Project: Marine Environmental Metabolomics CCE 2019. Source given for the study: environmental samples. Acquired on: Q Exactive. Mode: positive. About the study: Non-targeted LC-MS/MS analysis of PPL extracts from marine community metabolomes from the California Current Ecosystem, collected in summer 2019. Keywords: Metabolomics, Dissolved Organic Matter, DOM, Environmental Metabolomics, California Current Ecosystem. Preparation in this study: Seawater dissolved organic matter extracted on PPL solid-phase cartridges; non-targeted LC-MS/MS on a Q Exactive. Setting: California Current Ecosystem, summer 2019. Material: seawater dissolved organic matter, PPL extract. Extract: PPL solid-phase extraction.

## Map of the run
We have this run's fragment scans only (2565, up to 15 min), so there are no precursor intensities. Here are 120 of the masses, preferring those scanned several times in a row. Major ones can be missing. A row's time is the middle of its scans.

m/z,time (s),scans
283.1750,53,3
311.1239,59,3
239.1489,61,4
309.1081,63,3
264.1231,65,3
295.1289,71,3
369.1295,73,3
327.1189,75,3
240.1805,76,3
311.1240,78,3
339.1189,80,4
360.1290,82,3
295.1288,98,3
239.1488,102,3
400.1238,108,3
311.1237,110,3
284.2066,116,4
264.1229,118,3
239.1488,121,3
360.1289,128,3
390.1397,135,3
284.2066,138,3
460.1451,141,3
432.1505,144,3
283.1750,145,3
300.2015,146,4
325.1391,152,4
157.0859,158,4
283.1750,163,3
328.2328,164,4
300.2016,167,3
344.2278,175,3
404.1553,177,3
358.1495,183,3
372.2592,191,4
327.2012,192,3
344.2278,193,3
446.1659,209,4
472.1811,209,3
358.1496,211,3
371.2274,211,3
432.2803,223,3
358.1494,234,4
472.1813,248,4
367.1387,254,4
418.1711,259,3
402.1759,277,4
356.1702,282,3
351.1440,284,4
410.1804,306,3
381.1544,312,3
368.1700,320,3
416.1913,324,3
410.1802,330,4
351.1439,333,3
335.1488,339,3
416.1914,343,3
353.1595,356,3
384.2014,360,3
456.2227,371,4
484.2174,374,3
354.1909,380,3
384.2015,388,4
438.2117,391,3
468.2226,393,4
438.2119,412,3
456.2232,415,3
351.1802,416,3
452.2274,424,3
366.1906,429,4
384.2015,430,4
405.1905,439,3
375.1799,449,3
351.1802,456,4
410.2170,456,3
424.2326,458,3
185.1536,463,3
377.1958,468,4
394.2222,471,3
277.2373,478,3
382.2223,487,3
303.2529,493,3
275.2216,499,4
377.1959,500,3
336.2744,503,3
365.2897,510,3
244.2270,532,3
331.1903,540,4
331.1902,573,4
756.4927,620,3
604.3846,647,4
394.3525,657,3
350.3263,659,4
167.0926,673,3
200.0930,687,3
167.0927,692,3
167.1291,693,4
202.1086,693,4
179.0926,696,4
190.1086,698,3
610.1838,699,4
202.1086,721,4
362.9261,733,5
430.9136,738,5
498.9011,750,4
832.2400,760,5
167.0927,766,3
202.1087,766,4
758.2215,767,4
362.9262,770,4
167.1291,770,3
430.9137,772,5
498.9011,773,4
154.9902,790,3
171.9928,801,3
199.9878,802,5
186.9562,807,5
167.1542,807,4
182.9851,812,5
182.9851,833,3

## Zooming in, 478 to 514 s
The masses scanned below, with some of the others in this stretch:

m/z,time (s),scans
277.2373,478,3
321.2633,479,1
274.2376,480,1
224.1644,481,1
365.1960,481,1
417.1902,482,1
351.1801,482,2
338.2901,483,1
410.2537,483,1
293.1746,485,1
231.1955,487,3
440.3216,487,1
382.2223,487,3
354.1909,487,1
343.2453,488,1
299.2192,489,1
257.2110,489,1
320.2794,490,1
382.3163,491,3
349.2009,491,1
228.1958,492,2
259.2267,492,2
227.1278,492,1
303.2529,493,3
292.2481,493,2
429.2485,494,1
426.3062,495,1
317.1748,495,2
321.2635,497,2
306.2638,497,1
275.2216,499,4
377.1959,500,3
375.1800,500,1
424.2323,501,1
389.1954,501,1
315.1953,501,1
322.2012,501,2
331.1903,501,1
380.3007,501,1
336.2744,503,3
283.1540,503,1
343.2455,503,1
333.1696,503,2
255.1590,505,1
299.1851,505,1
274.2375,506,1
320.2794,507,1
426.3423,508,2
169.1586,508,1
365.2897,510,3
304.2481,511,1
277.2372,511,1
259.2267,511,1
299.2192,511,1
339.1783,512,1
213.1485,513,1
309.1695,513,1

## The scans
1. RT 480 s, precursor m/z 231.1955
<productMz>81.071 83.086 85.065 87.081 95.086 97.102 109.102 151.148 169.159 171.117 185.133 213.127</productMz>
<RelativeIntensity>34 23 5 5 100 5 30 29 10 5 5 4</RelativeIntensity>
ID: Ion C13H27O3+, likely [M+H]+ of C13H26O3; structure open. (p = 0.94).
Assigned peaks: 81.071 C6H9+; 83.086 C6H11+; 85.065 C5H9O+; 87.081 C5H11O+; 95.086 C7H11+; 97.102 C7H13+; 109.102 C8H13+; 151.148 C11H19+; 169.159 C11H21O+ loss of C2H6O2

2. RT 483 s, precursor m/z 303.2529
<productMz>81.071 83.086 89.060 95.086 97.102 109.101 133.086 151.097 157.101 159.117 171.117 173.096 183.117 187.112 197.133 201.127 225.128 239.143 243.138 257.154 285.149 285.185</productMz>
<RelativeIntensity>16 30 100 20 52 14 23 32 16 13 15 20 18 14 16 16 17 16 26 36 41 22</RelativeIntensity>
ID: Ion C17H35O4+, likely [M+H]+ of C17H34O4; structure open.

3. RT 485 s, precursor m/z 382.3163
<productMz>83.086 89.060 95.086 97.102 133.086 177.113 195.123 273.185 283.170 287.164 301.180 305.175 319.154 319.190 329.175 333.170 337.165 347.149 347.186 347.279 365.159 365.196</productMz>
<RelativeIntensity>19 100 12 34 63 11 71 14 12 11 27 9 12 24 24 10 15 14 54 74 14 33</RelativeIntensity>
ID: By mass alone: 133.086 C6H13O3+, 97.102 C7H13+, 95.086 C7H11+, 89.060 C4H9O2+, 83.086 C6H11+. Commonly read as 133.086 (polyethylene glycol unit), 89.060 (polyethylene glycol unit), though other structures fit.

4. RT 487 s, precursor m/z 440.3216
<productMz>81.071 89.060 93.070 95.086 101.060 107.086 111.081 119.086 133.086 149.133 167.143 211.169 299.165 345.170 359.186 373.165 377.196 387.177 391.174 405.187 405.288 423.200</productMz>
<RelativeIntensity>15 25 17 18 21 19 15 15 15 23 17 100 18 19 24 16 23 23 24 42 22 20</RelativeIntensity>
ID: Ion formula probably C21H46NO8+. This spectrum alone may not be enough to confirm it. (p = 0.61).
Assigned peaks: 81.071 C6H9+; 89.060 C4H9O2+; 93.070 C7H9+; 95.086 C7H11+; 101.060 C5H9O2+; 107.086 C8H11+; 111.081 C7H11O+; 119.086 C9H11+; 133.086 C6H13O3+; 149.133 C11H17+; 167.143 C11H19O+; 211.169 C13H23O2+

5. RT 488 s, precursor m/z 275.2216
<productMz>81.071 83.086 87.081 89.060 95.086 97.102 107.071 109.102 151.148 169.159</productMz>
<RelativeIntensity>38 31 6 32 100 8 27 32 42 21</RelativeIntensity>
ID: Composition C15H31O4+; not identified further. (p = 1.00).
Assigned peaks: 81.071 C6H9+; 83.086 C6H11+; 87.081 C5H11O+; 95.086 C7H11+; 97.102 C7H13+; 107.071 C4H11O3+; 109.102 C8H13+; 151.148 C11H19+; 169.159 C11H21O+

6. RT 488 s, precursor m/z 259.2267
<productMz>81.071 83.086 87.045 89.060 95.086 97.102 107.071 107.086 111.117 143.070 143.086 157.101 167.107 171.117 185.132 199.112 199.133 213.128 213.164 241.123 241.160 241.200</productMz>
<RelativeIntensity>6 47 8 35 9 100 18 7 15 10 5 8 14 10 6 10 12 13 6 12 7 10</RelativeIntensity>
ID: Ion C15H31O3+, likely [M+H]+ of C15H30O3; structure open. (p = 0.95).
Assigned peaks: 81.071 C6H9+; 83.086 C6H11+; 87.045 C4H7O2+; 95.086 C7H11+; 97.102 C7H13+; 107.071 C4H11O3+; 107.086 C8H11+; 111.117 C8H15+

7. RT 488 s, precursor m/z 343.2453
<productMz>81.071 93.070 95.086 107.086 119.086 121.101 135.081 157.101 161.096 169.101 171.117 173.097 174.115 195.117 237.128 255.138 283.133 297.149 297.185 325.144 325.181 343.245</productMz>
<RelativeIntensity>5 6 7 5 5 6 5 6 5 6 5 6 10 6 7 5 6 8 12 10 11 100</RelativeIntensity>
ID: Composition C17H36NaO5+; not identified further. This ion alone may not settle the call.

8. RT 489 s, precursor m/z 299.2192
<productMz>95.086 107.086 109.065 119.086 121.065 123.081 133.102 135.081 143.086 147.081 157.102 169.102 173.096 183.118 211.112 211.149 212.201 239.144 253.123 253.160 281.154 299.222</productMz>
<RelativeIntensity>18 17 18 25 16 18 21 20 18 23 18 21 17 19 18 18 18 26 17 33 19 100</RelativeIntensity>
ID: Composition C15H32NaO4+; not identified further. This ion alone may not settle the call.

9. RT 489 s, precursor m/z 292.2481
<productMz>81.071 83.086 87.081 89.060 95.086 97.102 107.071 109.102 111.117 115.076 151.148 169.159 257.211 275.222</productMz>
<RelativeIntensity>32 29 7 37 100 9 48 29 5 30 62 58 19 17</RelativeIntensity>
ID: Ion C15H34NO4+, likely [M+NH4]+ of C15H30O4; structure open. (p = 0.97).
Assigned peaks: 81.071 C6H9+; 83.086 C6H11+; 87.081 C5H11O+; 95.086 C7H11+; 97.102 C7H13+; 107.071 C4H11O3+; 109.102 C8H13+; 111.117 C8H15+; 115.076 C6H11O2+; 151.148 C11H19+; 257.211 C15H29O3+ loss of H2O + NH3; 275.222 C15H31O4+ loss of NH3

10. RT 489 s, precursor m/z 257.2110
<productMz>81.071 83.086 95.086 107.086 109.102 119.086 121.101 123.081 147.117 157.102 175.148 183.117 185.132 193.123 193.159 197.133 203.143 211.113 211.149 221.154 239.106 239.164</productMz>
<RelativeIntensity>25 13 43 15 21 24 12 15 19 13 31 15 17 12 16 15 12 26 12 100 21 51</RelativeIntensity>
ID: Ion formula probably C15H29O3+. Some main peaks are unassigned, so the spectrum may be mixed.

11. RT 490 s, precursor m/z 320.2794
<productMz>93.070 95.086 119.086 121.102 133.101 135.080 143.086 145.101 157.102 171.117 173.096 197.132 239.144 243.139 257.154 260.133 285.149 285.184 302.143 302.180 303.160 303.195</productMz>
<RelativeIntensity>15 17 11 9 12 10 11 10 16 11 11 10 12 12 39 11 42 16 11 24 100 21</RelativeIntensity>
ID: Composition C17H38NO4+; not identified further. This ion alone may not settle the call. Some main peaks are unassigned, so the spectrum may be mixed.

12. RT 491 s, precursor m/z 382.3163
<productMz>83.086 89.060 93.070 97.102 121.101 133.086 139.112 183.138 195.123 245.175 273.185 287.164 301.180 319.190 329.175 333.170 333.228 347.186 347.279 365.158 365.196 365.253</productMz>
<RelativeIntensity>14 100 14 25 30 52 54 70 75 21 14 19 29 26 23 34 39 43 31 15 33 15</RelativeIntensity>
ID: Ion formula probably C19H44NO6+. (p = 0.57).
Assigned peaks: 83.086 C6H11+; 89.060 C4H9O2+; 93.070 C7H9+; 97.102 C7H13+; 121.101 C9H13+; 133.086 C6H13O3+; 139.112 C9H15O+; 183.138 C11H19O2+; 195.123 C8H19O5+
Chance of each structure for C19H40O6 [M+NH4]+: 3,6,9,12,15-Pentaoxatetracosan-1-ol, CCCCCCCCCOCCOCCOCCOCCOCCO, p=17%; none of these, p=83%

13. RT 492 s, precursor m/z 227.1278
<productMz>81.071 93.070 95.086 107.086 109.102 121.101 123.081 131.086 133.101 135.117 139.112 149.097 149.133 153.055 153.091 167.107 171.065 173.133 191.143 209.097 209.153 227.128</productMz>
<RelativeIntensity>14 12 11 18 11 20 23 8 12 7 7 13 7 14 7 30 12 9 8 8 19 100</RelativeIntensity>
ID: Ion C12H19O4+, likely [M+H]+ of C12H18O4; structure open. (p = 0.91).
Assigned peaks: 81.071 C6H9+; 93.070 C7H9+; 95.086 C7H11+; 107.086 C8H11+; 109.102 C8H13+; 121.101 C9H13+; 123.081 C8H11O+; 131.086 C10H11+; 133.101 C10H13+ loss of C2H6O4; 135.117 C10H15+ loss of C2H4O4; 139.112 C9H15O+ loss of C3H4O3; 149.097 C10H13O+ loss of C2H6O3; 149.133 C11H17+ loss of CH2O4; 153.055 C8H9O3+ loss of C4H10O; 153.091 C9H13O2+ loss of C3H6O2; 167.107 C10H15O2+ loss of C2H4O2; 171.065 C8H11O4+ loss of C4H8; 227.128 C12H19O4+ precursor

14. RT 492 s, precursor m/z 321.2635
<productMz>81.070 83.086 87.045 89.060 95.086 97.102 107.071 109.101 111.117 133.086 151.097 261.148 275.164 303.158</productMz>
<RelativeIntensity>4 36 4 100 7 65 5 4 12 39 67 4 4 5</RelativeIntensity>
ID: Ion C17H37O5+, likely [M+H]+ of C17H36O5; structure open. (p = 0.97). Likely class: Organooxygen compounds.
Assigned peaks: 81.070 C6H9+; 83.086 C6H11+; 87.045 C4H7O2+; 95.086 C7H11+; 97.102 C7H13+; 107.071 C4H11O3+; 109.101 C8H13+; 111.117 C8H15+; 151.097 C6H15O4+
Chance of each structure for C17H36O5 [M+H]+: 11-[2-[2-(2-hydroxyethoxy)ethoxy]ethoxy]undecan-1-ol, OCCCCCCCCCCCOCCOCCOCCO, p=6%; 1-[2-[2-(2-hydroxyethoxy)ethoxy]ethoxy]undecan-2-ol, CCCCCCCCCC(O)COCCOCCOCCO, p=5%; none of these, p=89%

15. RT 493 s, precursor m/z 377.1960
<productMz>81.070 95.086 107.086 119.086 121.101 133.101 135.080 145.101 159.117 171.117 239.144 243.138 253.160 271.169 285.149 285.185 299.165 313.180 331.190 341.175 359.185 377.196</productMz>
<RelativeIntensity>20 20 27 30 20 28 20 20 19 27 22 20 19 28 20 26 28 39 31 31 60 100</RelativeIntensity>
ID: Ion C21H29O6+, likely [M+H]+ of C21H28O6; structure open. (p = 0.93).
Assigned peaks: 81.070 C6H9+; 95.086 C7H11+; 107.086 C8H11+; 119.086 C9H11+; 121.101 C9H13+; 133.101 C10H13+; 135.080 C9H11O+; 145.101 C11H13+; 159.117 C12H15+; 171.117 C13H15+; 239.144 C17H19O+; 243.138 C16H19O2+; 253.160 C18H21O+; 271.169 C18H23O2+; 285.149 C18H21O3+ loss of C3H8O3; 299.165 C19H23O3+ loss of C2H6O3; 313.180 C20H25O3+ loss of CH2O2 + H2O; 341.175 C21H25O4+ loss of 2 H2O; 377.196 C21H29O6+ precursor

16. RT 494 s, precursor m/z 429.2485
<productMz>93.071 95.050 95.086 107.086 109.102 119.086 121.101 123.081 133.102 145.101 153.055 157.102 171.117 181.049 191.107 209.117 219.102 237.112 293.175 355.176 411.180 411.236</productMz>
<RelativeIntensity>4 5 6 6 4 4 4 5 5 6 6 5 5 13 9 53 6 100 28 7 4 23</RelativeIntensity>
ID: Ion C22H37O8+, likely [M+H]+ of C22H36O8; structure open. (p = 0.90).
Assigned peaks: 93.071 C7H9+; 95.050 C6H7O+; 95.086 C7H11+; 107.086 C8H11+; 109.102 C8H13+; 119.086 C9H11+; 121.101 C9H13+; 123.081 C8H11O+; 133.102 C10H13+; 145.101 C11H13+; 153.055 C8H9O3+; 157.102 C12H13+; 171.117 C13H15+; 181.049 C9H9O4+; 191.107 C12H15O2+; 209.117 C12H17O3+; 219.102 C13H15O3+; 237.112 C13H17O4+; 355.176 C18H27O7+ loss of C4H10O

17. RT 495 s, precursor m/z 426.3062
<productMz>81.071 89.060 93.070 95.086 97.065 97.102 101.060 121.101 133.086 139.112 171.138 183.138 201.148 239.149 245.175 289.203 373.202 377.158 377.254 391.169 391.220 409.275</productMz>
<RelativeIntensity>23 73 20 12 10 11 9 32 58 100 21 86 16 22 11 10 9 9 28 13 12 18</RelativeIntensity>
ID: Ion C20H44NO8+, likely [M+NH4]+ of C20H40O8; structure open. (p = 0.97).
Assigned peaks: 81.071 C6H9+; 89.060 C4H9O2+; 93.070 C7H9+; 95.086 C7H11+; 97.065 C6H9O+; 97.102 C7H13+; 101.060 C5H9O2+; 121.101 C9H13+; 133.086 C6H13O3+; 139.112 C9H15O+; 171.138 C10H19O2+; 183.138 C11H19O2+; 201.148 C11H21O3+; 239.149 C10H23O6+; 377.254 C19H37O7+
Chance of each structure for C20H40O8 [M+NH4]+: COC(=O)CCCCCCCCOCCOCCOCCOCCOCCO (in silico), p=13%; none of these, p=87%

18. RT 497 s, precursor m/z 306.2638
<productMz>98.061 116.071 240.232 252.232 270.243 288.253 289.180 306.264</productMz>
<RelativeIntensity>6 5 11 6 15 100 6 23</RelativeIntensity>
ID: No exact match. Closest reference: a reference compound, CCCCCCCCCCCCNC(C=O)C(O)C(O)C(O)CO ([M+H]+ 348.2744), shifted by -42.0106 (-C2H2O). Ion C16H36NO4+, neutral C16H35NO4. Treat the relationship as a lead only.
Assigned peaks: 240.232 C15H30NO+; 252.232 C16H30NO+ loss of 3 H2O; 270.243 C16H32NO2+ loss of 2 H2O; 288.253 C16H34NO3+ loss of H2O; 306.264 C16H36NO4+ precursor

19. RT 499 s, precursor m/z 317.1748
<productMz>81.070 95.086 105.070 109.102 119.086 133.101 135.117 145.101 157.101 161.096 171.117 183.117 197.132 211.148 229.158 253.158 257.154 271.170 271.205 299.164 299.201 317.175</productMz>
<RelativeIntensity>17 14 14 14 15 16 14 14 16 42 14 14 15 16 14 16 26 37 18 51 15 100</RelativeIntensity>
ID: Ion C19H25O4+, likely [M+H]+ of C19H24O4; structure open. (p = 0.74).
Assigned peaks: 81.070 C6H9+; 95.086 C7H11+; 105.070 C8H9+; 109.102 C8H13+; 119.086 C9H11+; 133.101 C10H13+; 135.117 C10H15+; 145.101 C11H13+; 157.101 C12H13+; 161.096 C11H13O+; 171.117 C13H15+; 183.117 C14H15+; 197.132 C15H17+; 211.148 C16H19+; 257.154 C17H21O2+ loss of C2H4O2; 271.170 C18H23O2+ loss of CH2O2; 299.164 C19H23O3+ loss of H2O; 317.175 C19H25O4+ precursor

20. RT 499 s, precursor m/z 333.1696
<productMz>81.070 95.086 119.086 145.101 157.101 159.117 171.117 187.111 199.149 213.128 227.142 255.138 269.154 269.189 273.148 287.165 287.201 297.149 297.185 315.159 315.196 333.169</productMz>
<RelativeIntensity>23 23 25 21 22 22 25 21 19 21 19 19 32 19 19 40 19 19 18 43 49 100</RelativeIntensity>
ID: Composition C19H25O5+; not identified further. (p = 1.00).
Assigned peaks: 81.070 C6H9+; 95.086 C7H11+; 119.086 C9H11+; 145.101 C11H13+; 157.101 C12H13+; 159.117 C12H15+; 171.117 C13H15+; 187.111 C13H15O+; 199.149 C15H19+; 213.128 C15H17O+; 255.138 C17H19O2+ loss of C2H6O3; 269.154 C18H21O2+ loss of CH2O2 + H2O; 287.165 C18H23O3+ loss of CH2O2; 297.149 C19H21O3+ loss of 2 H2O; 315.159 C19H23O4+ loss of H2O; 333.169 C19H25O5+ precursor

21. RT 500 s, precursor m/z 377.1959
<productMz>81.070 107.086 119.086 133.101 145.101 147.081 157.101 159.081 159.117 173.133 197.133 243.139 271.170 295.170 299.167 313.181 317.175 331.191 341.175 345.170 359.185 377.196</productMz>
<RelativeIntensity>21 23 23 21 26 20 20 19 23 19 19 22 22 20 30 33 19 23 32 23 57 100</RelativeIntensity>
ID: Ion C21H29O6+, likely [M+H]+ of C21H28O6; structure open. (p = 0.91). Likely class: Prenol lipids.
Assigned peaks: 81.070 C6H9+; 107.086 C8H11+; 119.086 C9H11+; 133.101 C10H13+; 145.101 C11H13+; 147.081 C10H11O+; 157.101 C12H13+; 159.081 C11H11O+; 159.117 C12H15+; 173.133 C13H17+; 197.133 C15H17+; 243.139 C16H19O2+; 271.170 C18H23O2+; 295.170 C20H23O2+; 313.181 C20H25O3+ loss of CH2O2 + H2O; 317.175 C19H25O4+ loss of C2H4O2; 331.191 C20H27O4+ loss of CH2O2; 345.170 C20H25O5+ loss of CH4O; 377.196 C21H29O6+ precursor

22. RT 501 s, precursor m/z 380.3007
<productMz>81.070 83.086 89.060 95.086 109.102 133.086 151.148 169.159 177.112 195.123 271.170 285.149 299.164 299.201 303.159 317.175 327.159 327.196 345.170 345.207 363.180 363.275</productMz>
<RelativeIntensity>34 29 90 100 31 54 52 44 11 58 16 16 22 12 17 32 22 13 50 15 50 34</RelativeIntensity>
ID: Ion C19H42NO6+, likely [M+NH4]+ of C19H38O6; structure open. (p = 0.94).
Assigned peaks: 81.070 C6H9+; 83.086 C6H11+; 89.060 C4H9O2+; 95.086 C7H11+; 109.102 C8H13+; 133.086 C6H13O3+; 151.148 C11H19+; 169.159 C11H21O+; 177.112 C8H17O4+; 195.123 C8H19O5+; 363.275 C19H39O6+ loss of NH3

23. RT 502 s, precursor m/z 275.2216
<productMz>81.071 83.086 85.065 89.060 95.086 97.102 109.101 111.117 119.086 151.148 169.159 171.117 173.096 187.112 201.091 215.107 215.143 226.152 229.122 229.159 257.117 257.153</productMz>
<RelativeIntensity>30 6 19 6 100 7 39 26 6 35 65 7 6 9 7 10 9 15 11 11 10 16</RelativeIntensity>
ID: Ion C15H31O4+, likely [M+H]+ of C15H30O4; structure open. (p = 0.80).
Assigned peaks: 81.071 C6H9+; 83.086 C6H11+; 85.065 C5H9O+; 95.086 C7H11+; 97.102 C7H13+; 109.101 C8H13+; 111.117 C8H15+; 119.086 C9H11+; 151.148 C11H19+; 169.159 C11H21O+

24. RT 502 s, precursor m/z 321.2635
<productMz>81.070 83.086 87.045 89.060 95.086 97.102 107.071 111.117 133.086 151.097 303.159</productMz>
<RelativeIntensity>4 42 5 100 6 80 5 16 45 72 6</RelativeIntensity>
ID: Ion C17H37O5+, likely [M+H]+ of C17H36O5; structure open. (p = 0.97). Likely class: Organooxygen compounds.
Assigned peaks: 81.070 C6H9+; 83.086 C6H11+; 87.045 C4H7O2+; 95.086 C7H11+; 97.102 C7H13+; 107.071 C4H11O3+; 111.117 C8H15+; 151.097 C6H15O4+
Chance of each structure for C17H36O5 [M+H]+: 11-[2-[2-(2-hydroxyethoxy)ethoxy]ethoxy]undecan-1-ol, OCCCCCCCCCCCOCCOCCOCCO, p=6%; 1-[2-[2-(2-hydroxyethoxy)ethoxy]ethoxy]undecan-2-ol, CCCCCCCCCC(O)COCCOCCOCCO, p=5%; none of these, p=89%

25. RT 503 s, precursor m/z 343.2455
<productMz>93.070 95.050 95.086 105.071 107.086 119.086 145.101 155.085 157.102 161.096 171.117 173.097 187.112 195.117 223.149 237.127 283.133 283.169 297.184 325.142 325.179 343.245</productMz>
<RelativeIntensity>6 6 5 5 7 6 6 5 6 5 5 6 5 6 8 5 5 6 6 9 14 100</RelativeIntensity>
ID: Composition C17H36NaO5+; not identified further. This ion alone may not settle the call.

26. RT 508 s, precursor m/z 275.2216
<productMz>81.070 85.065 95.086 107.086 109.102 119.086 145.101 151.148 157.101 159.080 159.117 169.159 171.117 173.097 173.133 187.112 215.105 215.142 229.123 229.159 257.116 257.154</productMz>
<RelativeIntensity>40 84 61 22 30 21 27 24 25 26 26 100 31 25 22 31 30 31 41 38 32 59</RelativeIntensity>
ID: Ion C15H31O4+, likely [M+H]+ of C15H30O4; structure open. This scan alone may not settle the call. (p = 0.83).
Assigned peaks: 81.070 C6H9+; 85.065 C5H9O+; 95.086 C7H11+; 107.086 C8H11+; 109.102 C8H13+; 119.086 C9H11+; 145.101 C11H13+; 151.148 C11H19+; 159.117 C12H15+; 169.159 C11H21O+; 173.133 C13H17+

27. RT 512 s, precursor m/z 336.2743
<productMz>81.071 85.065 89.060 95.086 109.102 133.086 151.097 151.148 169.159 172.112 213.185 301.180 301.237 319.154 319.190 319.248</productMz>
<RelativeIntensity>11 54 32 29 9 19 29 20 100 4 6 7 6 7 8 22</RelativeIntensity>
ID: Ion C17H38NO5+, likely [M+NH4]+ of C17H34O5; structure open. (p = 0.97).
Assigned peaks: 81.071 C6H9+; 85.065 C5H9O+; 95.086 C7H11+; 109.102 C8H13+; 151.097 C6H15O4+; 151.148 C11H19+; 169.159 C11H21O+

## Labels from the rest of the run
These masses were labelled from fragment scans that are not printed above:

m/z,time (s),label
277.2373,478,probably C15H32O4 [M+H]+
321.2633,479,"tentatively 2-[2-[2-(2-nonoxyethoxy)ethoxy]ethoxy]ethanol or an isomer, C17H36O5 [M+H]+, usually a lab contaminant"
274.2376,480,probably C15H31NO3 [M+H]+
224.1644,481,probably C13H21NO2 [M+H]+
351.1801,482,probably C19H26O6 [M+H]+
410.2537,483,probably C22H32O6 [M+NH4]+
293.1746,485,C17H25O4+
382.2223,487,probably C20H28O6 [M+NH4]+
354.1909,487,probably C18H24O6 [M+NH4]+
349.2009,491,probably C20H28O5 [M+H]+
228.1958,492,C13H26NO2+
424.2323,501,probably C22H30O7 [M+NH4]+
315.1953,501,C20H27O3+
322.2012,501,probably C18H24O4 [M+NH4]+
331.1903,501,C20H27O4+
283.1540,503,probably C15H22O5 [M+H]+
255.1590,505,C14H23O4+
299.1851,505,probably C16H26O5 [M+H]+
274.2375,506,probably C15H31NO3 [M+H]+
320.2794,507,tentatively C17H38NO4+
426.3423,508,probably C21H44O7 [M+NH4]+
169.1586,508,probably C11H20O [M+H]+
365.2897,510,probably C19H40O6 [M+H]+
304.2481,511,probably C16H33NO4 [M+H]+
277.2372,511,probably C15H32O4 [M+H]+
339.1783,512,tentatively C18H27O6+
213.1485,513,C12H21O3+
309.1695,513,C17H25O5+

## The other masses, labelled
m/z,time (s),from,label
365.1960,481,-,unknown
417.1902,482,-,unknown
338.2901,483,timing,"probably [M+NH4]+ of the molecule that gives 321.2633 (C17H36O5), usually a lab contaminant"
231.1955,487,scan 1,probably C13H26O3 [M+H]+
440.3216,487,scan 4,tentatively C21H46NO8+
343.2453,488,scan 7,probably C17H36NaO5+
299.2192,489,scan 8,probably C15H32NaO4+
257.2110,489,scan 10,tentatively C15H29O3+ (the spectrum may be mixed)
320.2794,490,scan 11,probably C17H38NO4+ (the spectrum may be mixed)
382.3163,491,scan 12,tentatively C19H44NO6+
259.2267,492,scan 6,probably C15H30O3 [M+H]+
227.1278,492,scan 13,probably C12H18O4 [M+H]+
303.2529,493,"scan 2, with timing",probably [M+H-H2O]+ of the molecule that gives 321.2635 (C17H36O5)
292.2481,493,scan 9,probably C15H30O4 [M+NH4]+
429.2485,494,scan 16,probably C22H36O8 [M+H]+
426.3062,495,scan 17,probably C20H40O8 [M+NH4]+
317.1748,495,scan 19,probably C19H24O4 [M+H]+
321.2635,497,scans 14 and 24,probably C17H36O5 [M+H]+
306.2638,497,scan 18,probably C16H35NO4 [M+H]+
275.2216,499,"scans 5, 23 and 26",probably C15H30O4 [M+H]+
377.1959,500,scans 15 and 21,probably C21H28O6 [M+H]+
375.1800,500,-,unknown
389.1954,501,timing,probably [M+H-H2O]+ of the molecule that gives 424.2323 (C22H30O7)
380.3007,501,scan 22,probably C19H38O6 [M+NH4]+
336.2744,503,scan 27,probably C17H34O5 [M+NH4]+
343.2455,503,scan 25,probably C17H36NaO5+
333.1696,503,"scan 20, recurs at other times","C19H25O5+ (perhaps background, or a peak's tail)"
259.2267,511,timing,probably [M+H-H2O]+ of the molecule that gives 277.2372 (C15H32O4)
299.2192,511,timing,probably [M+Na]+ of the molecule that gives 277.2372 (C15H32O4)

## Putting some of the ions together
- At 479 s, 2 masses probably come from one molecule, tentatively 2-[2-[2-(2-nonoxyethoxy)ethoxy]ethoxy]ethanol or an isomer (C17H36O5), usually a lab contaminant: 321.2633 [M+H]+ and 338.2901 [M+NH4]+.
- At 497 s, 2 masses probably come from one molecule, C17H36O5: 321.2635 [M+H]+ and 303.2529 [M+H-H2O]+.
- At 501 s, 2 masses probably come from one molecule, C22H30O7: 424.2323 [M+NH4]+ and 389.1954 [M+H-H2O]+.
- At 511 s, 3 masses probably come from one molecule, C15H32O4: 277.2372 [M+H]+, 299.2192 [M+Na]+ and 259.2267 [M+H-H2O]+.